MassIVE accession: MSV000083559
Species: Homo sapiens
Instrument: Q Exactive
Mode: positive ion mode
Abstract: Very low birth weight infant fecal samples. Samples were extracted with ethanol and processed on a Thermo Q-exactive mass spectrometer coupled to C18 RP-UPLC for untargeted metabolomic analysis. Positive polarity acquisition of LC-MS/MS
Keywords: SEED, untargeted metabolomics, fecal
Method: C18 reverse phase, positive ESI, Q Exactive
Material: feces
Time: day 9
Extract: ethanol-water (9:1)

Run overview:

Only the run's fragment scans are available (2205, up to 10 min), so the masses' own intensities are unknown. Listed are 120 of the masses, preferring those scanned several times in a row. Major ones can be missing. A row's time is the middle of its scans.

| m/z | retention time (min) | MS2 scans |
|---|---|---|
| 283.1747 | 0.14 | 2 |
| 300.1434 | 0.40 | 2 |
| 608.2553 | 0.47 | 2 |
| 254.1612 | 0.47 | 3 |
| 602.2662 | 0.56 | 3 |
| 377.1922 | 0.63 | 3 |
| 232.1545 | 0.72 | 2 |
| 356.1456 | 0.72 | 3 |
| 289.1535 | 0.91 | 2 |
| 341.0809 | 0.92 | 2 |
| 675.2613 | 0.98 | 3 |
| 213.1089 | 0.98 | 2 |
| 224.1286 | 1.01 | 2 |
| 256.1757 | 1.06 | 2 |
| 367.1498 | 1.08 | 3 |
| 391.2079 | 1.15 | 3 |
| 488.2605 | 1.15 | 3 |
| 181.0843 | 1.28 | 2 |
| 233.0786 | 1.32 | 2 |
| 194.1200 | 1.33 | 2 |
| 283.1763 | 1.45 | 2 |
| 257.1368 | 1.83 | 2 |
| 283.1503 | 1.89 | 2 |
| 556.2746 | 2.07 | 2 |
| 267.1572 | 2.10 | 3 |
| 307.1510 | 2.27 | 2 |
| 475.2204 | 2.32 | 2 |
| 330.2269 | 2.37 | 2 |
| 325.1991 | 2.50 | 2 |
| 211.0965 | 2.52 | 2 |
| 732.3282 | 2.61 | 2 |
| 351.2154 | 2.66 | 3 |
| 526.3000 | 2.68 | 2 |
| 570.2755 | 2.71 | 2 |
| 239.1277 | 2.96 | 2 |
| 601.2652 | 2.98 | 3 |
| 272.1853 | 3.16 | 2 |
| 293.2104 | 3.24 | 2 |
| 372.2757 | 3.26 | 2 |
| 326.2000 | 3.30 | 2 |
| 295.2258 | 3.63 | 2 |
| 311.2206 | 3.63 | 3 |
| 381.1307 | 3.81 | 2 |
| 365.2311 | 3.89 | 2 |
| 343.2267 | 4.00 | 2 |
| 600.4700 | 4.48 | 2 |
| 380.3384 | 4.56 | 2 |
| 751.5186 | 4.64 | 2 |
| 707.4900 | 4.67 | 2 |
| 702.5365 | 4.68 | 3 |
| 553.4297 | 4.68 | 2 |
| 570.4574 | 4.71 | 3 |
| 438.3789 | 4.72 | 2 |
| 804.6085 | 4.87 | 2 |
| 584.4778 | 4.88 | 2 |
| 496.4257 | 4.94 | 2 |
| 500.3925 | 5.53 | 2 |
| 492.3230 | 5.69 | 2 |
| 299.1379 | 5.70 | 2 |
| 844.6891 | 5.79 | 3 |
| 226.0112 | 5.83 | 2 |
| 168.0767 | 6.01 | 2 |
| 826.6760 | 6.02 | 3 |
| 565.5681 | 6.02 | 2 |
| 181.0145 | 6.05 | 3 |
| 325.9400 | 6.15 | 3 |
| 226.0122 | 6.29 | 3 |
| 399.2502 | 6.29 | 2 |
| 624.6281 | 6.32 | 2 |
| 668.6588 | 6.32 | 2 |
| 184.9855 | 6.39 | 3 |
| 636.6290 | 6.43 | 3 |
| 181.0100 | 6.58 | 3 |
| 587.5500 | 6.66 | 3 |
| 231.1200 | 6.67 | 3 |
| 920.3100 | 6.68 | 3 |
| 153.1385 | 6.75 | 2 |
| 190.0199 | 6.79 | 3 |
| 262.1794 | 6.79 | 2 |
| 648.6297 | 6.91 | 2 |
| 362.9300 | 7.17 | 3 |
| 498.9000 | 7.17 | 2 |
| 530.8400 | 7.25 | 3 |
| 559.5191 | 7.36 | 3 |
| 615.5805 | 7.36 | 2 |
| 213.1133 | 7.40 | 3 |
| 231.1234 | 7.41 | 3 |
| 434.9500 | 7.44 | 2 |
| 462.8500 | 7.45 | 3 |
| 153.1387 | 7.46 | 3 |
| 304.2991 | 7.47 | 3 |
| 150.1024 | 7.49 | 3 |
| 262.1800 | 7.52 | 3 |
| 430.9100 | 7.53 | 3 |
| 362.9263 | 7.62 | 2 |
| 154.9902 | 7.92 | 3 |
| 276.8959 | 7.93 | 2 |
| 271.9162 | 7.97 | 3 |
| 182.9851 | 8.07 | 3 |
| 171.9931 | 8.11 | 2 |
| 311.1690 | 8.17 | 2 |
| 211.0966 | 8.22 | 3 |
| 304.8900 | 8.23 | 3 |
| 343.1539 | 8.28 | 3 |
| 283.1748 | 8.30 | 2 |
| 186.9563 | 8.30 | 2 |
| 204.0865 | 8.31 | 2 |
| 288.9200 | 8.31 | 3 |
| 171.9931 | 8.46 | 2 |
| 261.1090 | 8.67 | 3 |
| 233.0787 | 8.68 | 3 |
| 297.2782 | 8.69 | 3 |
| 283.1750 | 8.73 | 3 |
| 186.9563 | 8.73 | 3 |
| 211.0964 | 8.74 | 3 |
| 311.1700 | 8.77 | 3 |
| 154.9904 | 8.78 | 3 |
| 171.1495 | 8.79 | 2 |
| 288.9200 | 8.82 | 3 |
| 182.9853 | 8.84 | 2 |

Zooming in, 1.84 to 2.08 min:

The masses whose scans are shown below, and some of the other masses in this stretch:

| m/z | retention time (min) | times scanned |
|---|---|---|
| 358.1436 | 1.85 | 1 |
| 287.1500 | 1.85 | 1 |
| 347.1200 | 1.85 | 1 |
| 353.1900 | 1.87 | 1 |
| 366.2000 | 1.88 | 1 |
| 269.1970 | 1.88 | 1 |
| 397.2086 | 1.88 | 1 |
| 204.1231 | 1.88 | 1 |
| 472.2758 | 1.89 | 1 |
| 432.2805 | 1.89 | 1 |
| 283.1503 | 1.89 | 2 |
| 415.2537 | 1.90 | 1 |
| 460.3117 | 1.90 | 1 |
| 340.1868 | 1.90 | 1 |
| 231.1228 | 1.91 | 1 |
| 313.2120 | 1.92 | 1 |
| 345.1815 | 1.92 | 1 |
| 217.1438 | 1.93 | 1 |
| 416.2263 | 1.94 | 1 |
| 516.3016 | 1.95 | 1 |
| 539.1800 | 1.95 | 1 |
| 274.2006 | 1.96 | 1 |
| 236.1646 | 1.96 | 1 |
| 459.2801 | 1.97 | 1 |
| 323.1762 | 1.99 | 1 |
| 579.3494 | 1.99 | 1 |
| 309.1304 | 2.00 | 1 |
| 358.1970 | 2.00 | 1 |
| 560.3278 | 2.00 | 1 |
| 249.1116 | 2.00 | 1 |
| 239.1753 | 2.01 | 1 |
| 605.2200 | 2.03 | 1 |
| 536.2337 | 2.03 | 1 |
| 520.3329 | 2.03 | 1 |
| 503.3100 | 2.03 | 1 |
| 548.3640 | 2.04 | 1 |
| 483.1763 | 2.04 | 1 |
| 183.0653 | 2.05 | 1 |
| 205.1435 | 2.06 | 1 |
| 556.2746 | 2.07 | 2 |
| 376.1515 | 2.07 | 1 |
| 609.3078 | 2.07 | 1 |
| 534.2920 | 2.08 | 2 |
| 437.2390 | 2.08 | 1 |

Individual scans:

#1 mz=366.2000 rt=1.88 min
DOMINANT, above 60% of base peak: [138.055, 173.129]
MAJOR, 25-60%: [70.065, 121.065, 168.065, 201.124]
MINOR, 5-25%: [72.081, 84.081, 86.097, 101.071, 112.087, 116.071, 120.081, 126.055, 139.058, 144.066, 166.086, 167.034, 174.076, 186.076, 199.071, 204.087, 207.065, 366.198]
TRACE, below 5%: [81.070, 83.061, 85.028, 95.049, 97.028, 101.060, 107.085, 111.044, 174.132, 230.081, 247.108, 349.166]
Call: C18H28N3O5+; most likely C18H27N3O5 as [M+H]+. No structure assigned. (p = 0.89).
Fragment ions: 70.065 = C4H8N+ | 72.081 = C4H10N+ | 81.070 = C6H9+ | 83.061 = C4H7N2+ | 84.081 = C5H10N+ | 85.028 = C4H5O2+ | 86.097 = C5H12N+ | 101.060 = C5H9O2+ | 101.071 = C4H9N2O+ | 111.044 = C6H7O2+ | 112.087 = C5H10N3+ | 116.071 = C5H10NO2+ | 120.081 = C8H10N+ | 121.065 = C8H9O+ | 126.055 = C6H8NO2+ | 138.055 = C7H8NO2+ | 144.066 = C6H10NO3+ | 166.086 = C9H12NO2+ | 167.034 = C8H7O4+ | 168.065 = C8H10NO3+ | 173.129 = C8H17N2O2+ | 174.076 = C7H12NO4+ | 186.076 = C8H12NO4+ | 199.071 = C8H11N2O4+ | 201.124 = C9H17N2O3+ | 204.087 = C8H14NO5+ | 207.065 = C11H11O4+ | 247.108 = C13H15N2O3+

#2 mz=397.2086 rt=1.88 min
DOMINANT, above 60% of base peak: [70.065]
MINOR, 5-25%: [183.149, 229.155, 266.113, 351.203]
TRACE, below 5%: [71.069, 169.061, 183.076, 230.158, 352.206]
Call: C18H29N4O6+; most likely C18H28N4O6 as [M+H]+. No structure assigned. (p = 0.91). Likely class: Polypeptides.
Fragment ions: 70.065 = C4H8N+ | 183.149 = C10H19N2O+ | 229.155 = C11H21N2O3+ | 266.113 = C12H16N3O4+ | 351.203 = C17H27N4O4+ (CH2O2 lost)
Possible structures for C18H28N4O6 [M+H]+ (probability): CCC(C)C(NC(=O)C1CCCN1C(=O)CNC(=O)C1CCC(=O)N1)C(=O)O (in silico) 0.11 | CC(C)CC(NC(=O)C1CCCN1C(=O)CNC(=O)C1CCC(=O)N1)C(=O)O (in silico) 0.03 | other 0.86

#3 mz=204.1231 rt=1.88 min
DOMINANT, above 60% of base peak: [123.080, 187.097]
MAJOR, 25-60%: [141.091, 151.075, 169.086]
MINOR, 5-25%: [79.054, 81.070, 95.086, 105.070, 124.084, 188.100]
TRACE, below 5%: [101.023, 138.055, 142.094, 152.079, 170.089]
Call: Composition C9H18NO4+; not identified further. (p = 1.00).
Fragment ions: 79.054 = C6H7+ | 81.070 = C6H9+ | 95.086 = C7H11+ | 105.070 = C8H9+ | 123.080 = C8H11O+ | 141.091 = C8H13O2+ (CH5NO2 lost) | 151.075 = C9H11O2+ (2 H2O + NH3 lost) | 169.086 = C9H13O3+ (H2O + NH3 lost) | 187.097 = C9H15O4+ (NH3 lost)

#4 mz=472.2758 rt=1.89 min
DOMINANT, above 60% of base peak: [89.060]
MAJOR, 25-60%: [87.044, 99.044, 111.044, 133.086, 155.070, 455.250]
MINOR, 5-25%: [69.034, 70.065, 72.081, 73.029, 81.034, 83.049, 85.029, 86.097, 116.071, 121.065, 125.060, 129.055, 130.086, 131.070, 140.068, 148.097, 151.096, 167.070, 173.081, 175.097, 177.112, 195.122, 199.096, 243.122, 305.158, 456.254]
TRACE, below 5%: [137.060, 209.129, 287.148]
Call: Composition C20H42NO11+; not identified further. (p = 0.97).
Fragment ions: 69.034 = C4H5O+ | 73.029 = C3H5O2+ | 81.034 = C5H5O+ | 83.049 = C5H7O+ | 85.029 = C4H5O2+ | 87.044 = C4H7O2+ | 89.060 = C4H9O2+ | 99.044 = C5H7O2+ | 111.044 = C6H7O2+ | 121.065 = C8H9O+ | 125.060 = C7H9O2+ | 129.055 = C6H9O3+ | 131.070 = C6H11O3+ | 133.086 = C6H13O3+ | 151.096 = C6H15O4+ | 155.070 = C8H11O3+ | 167.070 = C9H11O3+ | 173.081 = C8H13O4+ | 175.097 = C8H15O4+ | 177.112 = C8H17O4+ | 195.122 = C8H19O5+ | 199.096 = C10H15O4+ | 243.122 = C12H19O5+ | 455.250 = C20H39O11+ (NH3 lost)

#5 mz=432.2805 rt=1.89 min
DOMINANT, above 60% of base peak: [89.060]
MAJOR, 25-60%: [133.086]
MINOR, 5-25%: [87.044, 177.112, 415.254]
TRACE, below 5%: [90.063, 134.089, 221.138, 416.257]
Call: Likely Nonaethylene glycol, OCCOCCOCCOCCOCCOCCOCCOCCOCCO (C18H38O10, [M+NH4]+). (p = 0.88). Likely class: Organooxygen compounds.
Fragment ions: 87.044 = C4H7O2+ | 89.060 = C4H9O2+ (*CCOCCO) | 133.086 = C6H13O3+ (*CCOCCOCCO) | 177.112 = C8H17O4+ (*CCOCCOCCOCCO) | 415.254 = C18H39O10+ (NH3 lost)
Possible structures for C18H38O10 [M+NH4]+ (probability): Nonaethylene glycol, OCCOCCOCCOCCOCCOCCOCCOCCOCCO 0.88 | other 0.12

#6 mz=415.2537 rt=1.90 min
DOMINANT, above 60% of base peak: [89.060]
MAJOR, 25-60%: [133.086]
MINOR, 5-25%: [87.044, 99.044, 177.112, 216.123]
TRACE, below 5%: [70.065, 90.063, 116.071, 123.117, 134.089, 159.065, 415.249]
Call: Appears at about the same time as scan 5, and together they fit one molecule, C18H38O10, as [M+NH4]+ there and [M+H]+ here. C18H38O10, [M+H]+: Nonaethylene glycol or an isomer (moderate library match). OCCOCCOCCOCCOCCOCCOCCOCCOCCO. Class: Organic oxygen compounds / Organooxygen compounds.
Fragment ions: 87.044 = C4H7O2+ | 89.060 = C4H9O2+ | 133.086 = C6H13O3+ | 177.112 = C8H17O4+ | 415.249 = C18H39O10+ (precursor)

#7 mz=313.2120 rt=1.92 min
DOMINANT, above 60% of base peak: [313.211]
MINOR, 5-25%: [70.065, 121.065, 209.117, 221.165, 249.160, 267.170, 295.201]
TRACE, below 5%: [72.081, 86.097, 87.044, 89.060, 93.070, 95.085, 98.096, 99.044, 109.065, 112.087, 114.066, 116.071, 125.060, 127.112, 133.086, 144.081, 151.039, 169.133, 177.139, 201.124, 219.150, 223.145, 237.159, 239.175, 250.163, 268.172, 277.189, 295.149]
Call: C16H29N2O4+; most likely C16H28N2O4 as [M+H]+. No structure assigned. (p = 0.87).
Fragment ions: 70.065 = C4H8N+ | 72.081 = C4H10N+ | 86.097 = C5H12N+ | 87.044 = C4H7O2+ | 93.070 = C7H9+ | 95.085 = C7H11+ | 98.096 = C6H12N+ | 99.044 = C5H7O2+ | 109.065 = C7H9O+ | 116.071 = C5H10NO2+ | 121.065 = C8H9O+ | 125.060 = C7H9O2+ | 127.112 = C8H15O+ | 144.081 = C10H10N+ | 151.039 = C8H7O3+ | 169.133 = C9H17N2O+ | 177.139 = C11H17N2+ | 201.124 = C9H17N2O3+ | 209.117 = C12H17O3+ | 219.150 = C13H19N2O+ | 221.165 = C13H21N2O+ (C3H8O3 lost) | 223.145 = C12H19N2O2+ (C4H10O2 lost) | 237.159 = C13H21N2O2+ (C3H8O2 lost) | 239.175 = C13H23N2O2+ (C3H6O2 lost) | 249.160 = C14H21N2O2+ | 267.170 = C14H23N2O3+ (C2H6O lost) | 295.201 = C16H27N2O3+ (H2O lost) | 313.211 = C16H29N2O4+ (precursor)

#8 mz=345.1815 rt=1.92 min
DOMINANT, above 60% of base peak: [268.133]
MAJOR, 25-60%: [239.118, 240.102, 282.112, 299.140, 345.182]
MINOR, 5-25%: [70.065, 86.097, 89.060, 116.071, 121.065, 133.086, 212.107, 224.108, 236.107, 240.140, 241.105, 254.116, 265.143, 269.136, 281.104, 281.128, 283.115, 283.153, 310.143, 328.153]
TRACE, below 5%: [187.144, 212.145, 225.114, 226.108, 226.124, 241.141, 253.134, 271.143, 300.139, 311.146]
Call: Composition C19H25N2O4+; not identified further. (p = 0.98).
Fragment ions: 70.065 = C4H8N+ | 86.097 = C5H12N+ | 116.071 = C5H10NO2+ | 121.065 = C8H9O+ | 212.107 = C14H14NO+ | 224.108 = C15H14NO+ | 236.107 = C16H14NO+ | 239.118 = C15H15N2O+ | 240.102 = C15H14NO2+ | 253.134 = C16H17N2O+ (C3H8O3 lost) | 254.116 = C16H16NO2+ (C3H9NO2 lost) | 265.143 = C15H21O4+ (C4H4N2 lost) | 268.133 = C17H18NO2+ (C2H7NO2 lost) | 281.128 = C17H17N2O2+ | 282.112 = C17H16NO3+ | 299.140 = C17H19N2O3+ (C2H6O lost) | 310.143 = C19H20NO3+ (H2O + NH3 lost) | 328.153 = C19H22NO4+ (NH3 lost) | 345.182 = C19H25N2O4+ (precursor)

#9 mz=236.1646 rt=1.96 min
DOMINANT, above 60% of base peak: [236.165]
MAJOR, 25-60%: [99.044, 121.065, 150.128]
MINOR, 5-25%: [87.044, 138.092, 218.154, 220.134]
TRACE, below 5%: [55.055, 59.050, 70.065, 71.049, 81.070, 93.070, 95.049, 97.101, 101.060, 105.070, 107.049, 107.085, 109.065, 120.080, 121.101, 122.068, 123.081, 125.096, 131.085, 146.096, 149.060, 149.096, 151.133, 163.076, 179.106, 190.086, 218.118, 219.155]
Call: C14H22NO2+; most likely C14H21NO2 as [M+H]+. No structure assigned. (p = 0.86).
Fragment ions: 55.055 = C4H7+ | 59.050 = C3H7O+ | 70.065 = C4H8N+ | 71.049 = C4H7O+ | 81.070 = C6H9+ | 87.044 = C4H7O2+ | 93.070 = C7H9+ | 95.049 = C6H7O+ | 97.101 = C7H13+ | 99.044 = C5H7O2+ | 101.060 = C5H9O2+ | 105.070 = C8H9+ | 107.049 = C7H7O+ | 107.085 = C8H11+ | 109.065 = C7H9O+ | 120.080 = C8H10N+ | 121.065 = C8H9O+ | 121.101 = C9H13+ | 123.081 = C8H11O+ | 125.096 = C8H13O+ | 131.085 = C10H11+ | 138.092 = C8H12NO+ (C6H10O lost) | 146.096 = C10H12N+ (C4H10O2 lost) | 149.060 = C9H9O2+ (C5H13N lost) | 149.096 = C10H13O+ (C4H9NO lost) | 150.128 = C10H16N+ (C4H6O2 lost) | 163.076 = C10H11O2+ (C4H11N lost) | 179.106 = C11H15O2+ (C3H7N lost) | 218.154 = C14H20NO+ (H2O lost) | 220.134 = C13H18NO2+ (CH4 lost) | 236.165 = C14H22NO2+ (precursor)

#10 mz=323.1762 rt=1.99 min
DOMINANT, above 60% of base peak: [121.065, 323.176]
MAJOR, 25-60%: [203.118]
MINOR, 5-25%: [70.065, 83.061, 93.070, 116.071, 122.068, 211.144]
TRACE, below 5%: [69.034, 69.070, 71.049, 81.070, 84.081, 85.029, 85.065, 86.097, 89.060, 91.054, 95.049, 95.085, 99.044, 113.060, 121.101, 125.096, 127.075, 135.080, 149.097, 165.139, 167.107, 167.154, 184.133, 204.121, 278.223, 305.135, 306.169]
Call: Composition C20H23N2O2+; not identified further. (p = 1.00).
Fragment ions: 69.034 = C4H5O+ | 70.065 = C4H8N+ | 71.049 = C4H7O+ | 81.070 = C6H9+ | 83.061 = C4H7N2+ | 85.029 = C4H5O2+ | 86.097 = C5H12N+ | 91.054 = C7H7+ | 93.070 = C7H9+ | 95.049 = C6H7O+ | 95.085 = C7H11+ | 99.044 = C5H7O2+ | 113.060 = C6H9O2+ | 116.071 = C5H10NO2+ | 121.065 = C8H9O+ | 121.101 = C9H13+ | 125.096 = C8H13O+ | 149.097 = C10H13O+ | 165.139 = C10H17N2+ | 167.107 = C10H15O2+ | 184.133 = C10H18NO2+ | 203.118 = C12H15N2O+ | 323.176 = C20H23N2O2+ (precursor)
Possible structures for C20H23N2O2 [M]+ (probability): Cc1n(CCc2ccc(O)cc2)cc[n+]1CCc1ccc(O)cc1 (in silico) 0.13 | other 0.87

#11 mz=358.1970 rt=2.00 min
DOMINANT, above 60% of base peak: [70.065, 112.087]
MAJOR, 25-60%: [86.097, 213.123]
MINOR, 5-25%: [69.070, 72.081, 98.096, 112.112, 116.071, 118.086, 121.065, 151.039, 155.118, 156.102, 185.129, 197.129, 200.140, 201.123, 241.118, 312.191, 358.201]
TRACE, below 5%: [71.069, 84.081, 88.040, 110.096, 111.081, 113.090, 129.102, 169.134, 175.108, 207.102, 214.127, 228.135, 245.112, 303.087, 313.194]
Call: C16H28N3O6+; most likely C16H27N3O6 as [M+H]+. No structure assigned. (p = 0.95).
Fragment ions: 69.070 = C5H9+ | 70.065 = C4H8N+ | 72.081 = C4H10N+ | 86.097 = C5H12N+ | 98.096 = C6H12N+ | 112.087 = C5H10N3+ | 112.112 = C7H14N+ | 116.071 = C5H10NO2+ | 118.086 = C5H12NO2+ | 121.065 = C8H9O+ | 129.102 = C6H13N2O+ | 151.039 = C8H7O3+ | 155.118 = C8H15N2O+ | 156.102 = C8H14NO2+ | 185.129 = C9H17N2O2+ | 197.129 = C10H17N2O2+ | 200.140 = C9H18N3O2+ | 201.123 = C9H17N2O3+ | 213.123 = C10H17N2O3+ | 241.118 = C11H17N2O4+ | 245.112 = C10H17N2O5+ | 312.191 = C15H26N3O4+ (CH2O2 lost) | 358.201 = C16H28N3O6+ (precursor)

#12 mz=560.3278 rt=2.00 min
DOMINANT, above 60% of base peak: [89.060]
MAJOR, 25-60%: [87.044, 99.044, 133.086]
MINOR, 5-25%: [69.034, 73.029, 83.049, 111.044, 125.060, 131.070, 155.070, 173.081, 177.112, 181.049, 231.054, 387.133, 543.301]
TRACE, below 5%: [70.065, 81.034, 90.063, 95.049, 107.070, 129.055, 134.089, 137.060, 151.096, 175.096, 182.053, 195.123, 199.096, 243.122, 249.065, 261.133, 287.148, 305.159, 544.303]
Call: C24H50NO13+; most likely C24H46O13 as [M+NH4]+. No structure assigned. (p = 0.98).
Fragment ions: 69.034 = C4H5O+ | 73.029 = C3H5O2+ | 83.049 = C5H7O+ | 87.044 = C4H7O2+ | 89.060 = C4H9O2+ | 99.044 = C5H7O2+ | 111.044 = C6H7O2+ | 125.060 = C7H9O2+ | 131.070 = C6H11O3+ | 133.086 = C6H13O3+ | 137.060 = C8H9O2+ | 155.070 = C8H11O3+ | 173.081 = C8H13O4+ | 177.112 = C8H17O4+ | 181.049 = C9H9O4+ | 199.096 = C10H15O4+ | 261.133 = C12H21O6+ | 305.159 = C14H25O7+ | 543.301 = C24H47O13+ (NH3 lost)

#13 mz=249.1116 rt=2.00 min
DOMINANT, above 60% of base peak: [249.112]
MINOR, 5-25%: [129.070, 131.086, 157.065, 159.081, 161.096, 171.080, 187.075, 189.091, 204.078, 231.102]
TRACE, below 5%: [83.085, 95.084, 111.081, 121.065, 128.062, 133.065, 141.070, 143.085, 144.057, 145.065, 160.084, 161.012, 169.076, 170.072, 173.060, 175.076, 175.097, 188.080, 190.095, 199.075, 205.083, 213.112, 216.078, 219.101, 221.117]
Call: Composition C14H17O4+; not identified further. (p = 1.00).
Fragment ions: 83.085 = C6H11+ | 111.081 = C7H11O+ | 121.065 = C8H9O+ | 129.070 = C10H9+ | 131.086 = C10H11+ | 133.065 = C9H9O+ | 141.070 = C11H9+ | 143.085 = C11H11+ | 145.065 = C10H9O+ | 157.065 = C11H9O+ (C3H8O3 lost) | 159.081 = C11H11O+ (C3H6O3 lost) | 161.096 = C11H13O+ (C3H4O3 lost) | 171.080 = C12H11O+ (C2H6O3 lost) | 173.060 = C11H9O2+ (C3H8O2 lost) | 175.076 = C11H11O2+ (C3H6O2 lost) | 187.075 = C12H11O2+ (C2H6O2 lost) | 189.091 = C12H13O2+ (C2H4O2 lost) | 199.075 = C13H11O2+ | 204.078 = C12H12O3+• | 216.078 = C13H12O3+• | 219.101 = C13H15O3+ (CH2O lost) | 221.117 = C13H17O3+ (CO lost) | 231.102 = C14H15O3+ (H2O lost) | 249.112 = C14H17O4+ (precursor)

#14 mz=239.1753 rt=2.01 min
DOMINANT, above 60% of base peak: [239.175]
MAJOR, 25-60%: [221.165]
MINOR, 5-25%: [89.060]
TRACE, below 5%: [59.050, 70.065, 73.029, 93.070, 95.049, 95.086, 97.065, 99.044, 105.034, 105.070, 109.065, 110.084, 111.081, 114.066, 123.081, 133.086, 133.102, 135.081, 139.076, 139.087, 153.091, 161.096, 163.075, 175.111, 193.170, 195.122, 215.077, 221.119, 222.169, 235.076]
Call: Composition C13H23N2O2+; not identified further. (p = 0.98).
Fragment ions: 59.050 = C3H7O+ | 70.065 = C4H8N+ | 73.029 = C3H5O2+ | 95.049 = C6H7O+ | 105.034 = C7H5O+ | 111.081 = C7H11O+ | 123.081 = C8H11O+ | 139.087 = C7H11N2O+ | 193.170 = C12H21N2+ (CH2O2 lost) | 221.165 = C13H21N2O+ (H2O lost) | 239.175 = C13H23N2O2+ (precursor)

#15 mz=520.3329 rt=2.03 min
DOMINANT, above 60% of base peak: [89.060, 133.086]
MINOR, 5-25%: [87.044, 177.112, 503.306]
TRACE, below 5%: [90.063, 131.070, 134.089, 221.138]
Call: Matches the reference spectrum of undecaethylene glycol. Formula C22H46O12, ion [M+NH4]+, structure OCCOCCOCCOCCOCCOCCOCCOCCOCCOCCOCCO. Class: Organic oxygen compounds / Organooxygen compounds.
Fragment ions: 87.044 = C4H7O2+ | 89.060 = C4H9O2+ (*CCOCCO) | 131.070 = C6H11O3+ | 133.086 = C6H13O3+ (*CCOCCOCCO) | 177.112 = C8H17O4+ (*CCOCCOCCOCCO) | 221.138 = C10H21O5+ (*CCOCCOCCOCCOCCO) | 503.306 = C22H47O12+ (NH3 lost)

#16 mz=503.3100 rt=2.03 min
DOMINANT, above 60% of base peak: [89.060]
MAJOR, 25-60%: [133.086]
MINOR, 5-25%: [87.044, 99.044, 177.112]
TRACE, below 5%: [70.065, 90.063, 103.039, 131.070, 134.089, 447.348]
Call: Elutes with scan 15, and the two masses fit one molecule, C22H46O12, as [M+NH4]+ there and [M+H]+ here. undecaethylene glycol, OCCOCCOCCOCCOCCOCCOCCOCCOCCOCCOCCO; C22H46O12, [M+H]+. No standard was run. (p = 0.94). Likely class: Organooxygen compounds.
Fragment ions: 87.044 = C4H7O2+ | 89.060 = C4H9O2+ (*CCOCCO) | 99.044 = C5H7O2+ | 133.086 = C6H13O3+ (*CCOCCOCCO) | 177.112 = C8H17O4+ (*CCOCCOCCOCCO)
Possible structures for C22H46O12 [M+H]+ (probability): undecaethylene glycol, OCCOCCOCCOCCOCCOCCOCCOCCOCCOCCOCCO 0.94 | other 0.06

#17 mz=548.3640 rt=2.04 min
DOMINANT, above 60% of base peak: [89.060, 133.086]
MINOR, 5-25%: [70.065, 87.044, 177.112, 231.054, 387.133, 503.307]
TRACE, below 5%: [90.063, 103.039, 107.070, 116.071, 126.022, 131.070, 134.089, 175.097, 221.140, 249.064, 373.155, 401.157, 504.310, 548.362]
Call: C24H54NO12+; most likely C24H50O12 as [M+NH4]+. No structure assigned. (p = 0.94). Likely class: Organooxygen compounds.
Fragment ions: 87.044 = C4H7O2+ | 89.060 = C4H9O2+ | 131.070 = C6H11O3+ | 133.086 = C6H13O3+ | 177.112 = C8H17O4+ | 503.307 = C22H47O12+ (C2H7N lost) | 548.362 = C24H54NO12+ (precursor)

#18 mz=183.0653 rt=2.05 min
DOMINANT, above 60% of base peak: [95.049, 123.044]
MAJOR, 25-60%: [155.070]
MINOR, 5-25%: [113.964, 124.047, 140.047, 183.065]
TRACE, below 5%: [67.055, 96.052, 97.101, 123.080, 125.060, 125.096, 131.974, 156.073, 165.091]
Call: Composition C9H11O4+; not identified further. (p = 1.00).
Fragment ions: 95.049 = C6H7O+ (C3H4O3 lost) | 123.044 = C7H7O2+ (C2H4O2 lost) | 140.047 = C7H8O3+• | 155.070 = C8H11O3+ (CO lost) | 183.065 = C9H11O4+ (precursor)

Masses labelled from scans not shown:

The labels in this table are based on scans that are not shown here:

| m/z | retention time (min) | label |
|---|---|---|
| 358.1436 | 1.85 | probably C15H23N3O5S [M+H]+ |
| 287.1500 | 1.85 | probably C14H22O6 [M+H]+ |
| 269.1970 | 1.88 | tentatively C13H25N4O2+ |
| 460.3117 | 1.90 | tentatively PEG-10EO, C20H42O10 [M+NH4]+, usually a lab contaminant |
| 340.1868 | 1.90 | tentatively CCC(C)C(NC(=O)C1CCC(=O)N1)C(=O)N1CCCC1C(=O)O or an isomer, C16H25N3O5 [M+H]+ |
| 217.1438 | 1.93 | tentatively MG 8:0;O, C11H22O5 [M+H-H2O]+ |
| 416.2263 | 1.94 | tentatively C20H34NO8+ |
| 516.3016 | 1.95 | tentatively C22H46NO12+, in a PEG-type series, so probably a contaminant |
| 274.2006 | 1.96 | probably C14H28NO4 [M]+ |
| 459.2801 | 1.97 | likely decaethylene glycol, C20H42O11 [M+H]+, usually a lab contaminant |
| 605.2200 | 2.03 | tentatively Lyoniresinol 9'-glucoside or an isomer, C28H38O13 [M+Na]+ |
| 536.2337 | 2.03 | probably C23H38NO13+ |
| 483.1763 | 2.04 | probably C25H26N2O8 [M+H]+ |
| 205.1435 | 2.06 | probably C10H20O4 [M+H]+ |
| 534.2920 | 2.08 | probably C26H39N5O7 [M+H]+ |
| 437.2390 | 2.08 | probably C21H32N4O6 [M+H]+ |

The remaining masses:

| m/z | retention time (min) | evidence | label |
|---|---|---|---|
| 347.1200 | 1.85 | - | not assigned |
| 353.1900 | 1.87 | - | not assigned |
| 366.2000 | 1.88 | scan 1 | probably C18H27N3O5 [M+H]+ |
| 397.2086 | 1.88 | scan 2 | probably C18H28N4O6 [M+H]+ |
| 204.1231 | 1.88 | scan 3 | C9H18NO4+ |
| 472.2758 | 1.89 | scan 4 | C20H42NO11+, in a PEG-type series, so probably a contaminant |
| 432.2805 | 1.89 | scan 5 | likely Nonaethylene glycol, C18H38O10 [M+NH4]+, usually a lab contaminant |
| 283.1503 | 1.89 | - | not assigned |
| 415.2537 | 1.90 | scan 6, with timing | probably [M+H]+ of the molecule that gives 432.2805 (likely Nonaethylene glycol), usually a lab contaminant |
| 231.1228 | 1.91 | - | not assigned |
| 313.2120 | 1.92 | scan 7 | probably C16H28N2O4 [M+H]+ |
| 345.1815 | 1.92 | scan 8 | C19H25N2O4+ |
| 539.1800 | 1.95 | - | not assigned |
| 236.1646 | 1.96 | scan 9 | probably C14H21NO2 [M+H]+ |
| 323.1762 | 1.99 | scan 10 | C20H23N2O2+ |
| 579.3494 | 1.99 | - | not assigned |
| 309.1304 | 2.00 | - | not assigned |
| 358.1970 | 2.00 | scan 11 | probably C16H27N3O6 [M+H]+ |
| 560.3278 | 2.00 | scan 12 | probably C24H46O13 [M+NH4]+, in a PEG-type series, so probably a contaminant |
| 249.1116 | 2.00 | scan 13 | C14H17O4+ |
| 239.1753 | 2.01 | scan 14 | C13H23N2O2+ |
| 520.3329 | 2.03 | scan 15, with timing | probably [M+NH4]+ of the molecule that gives 503.3100 (undecaethylene glycol), usually a lab contaminant |
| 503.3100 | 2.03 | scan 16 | undecaethylene glycol, C22H46O12 [M+H]+, usually a lab contaminant |
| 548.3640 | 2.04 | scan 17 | probably C24H50O12 [M+NH4]+, in a PEG-type series, so probably a contaminant |
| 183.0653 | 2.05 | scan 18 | C9H11O4+ |
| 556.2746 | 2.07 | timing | probably [M+Na]+ of the molecule that gives 534.2920 (C26H39N5O7) |
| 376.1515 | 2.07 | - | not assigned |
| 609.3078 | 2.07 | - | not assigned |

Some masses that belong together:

- At 1.89 min, 2 masses probably come from one molecule, likely Nonaethylene glycol (C18H38O10), usually a lab contaminant: 432.2805 [M+NH4]+ and 415.2537 [M+H]+.
- At 2.03 min, 2 masses probably come from one molecule, undecaethylene glycol (C22H46O12), usually a lab contaminant: 503.3100 [M+H]+ and 520.3329 [M+NH4]+.
- At 2.08 min, 2 masses probably come from one molecule, C26H39N5O7: 534.2920 [M+H]+ and 556.2746 [M+Na]+.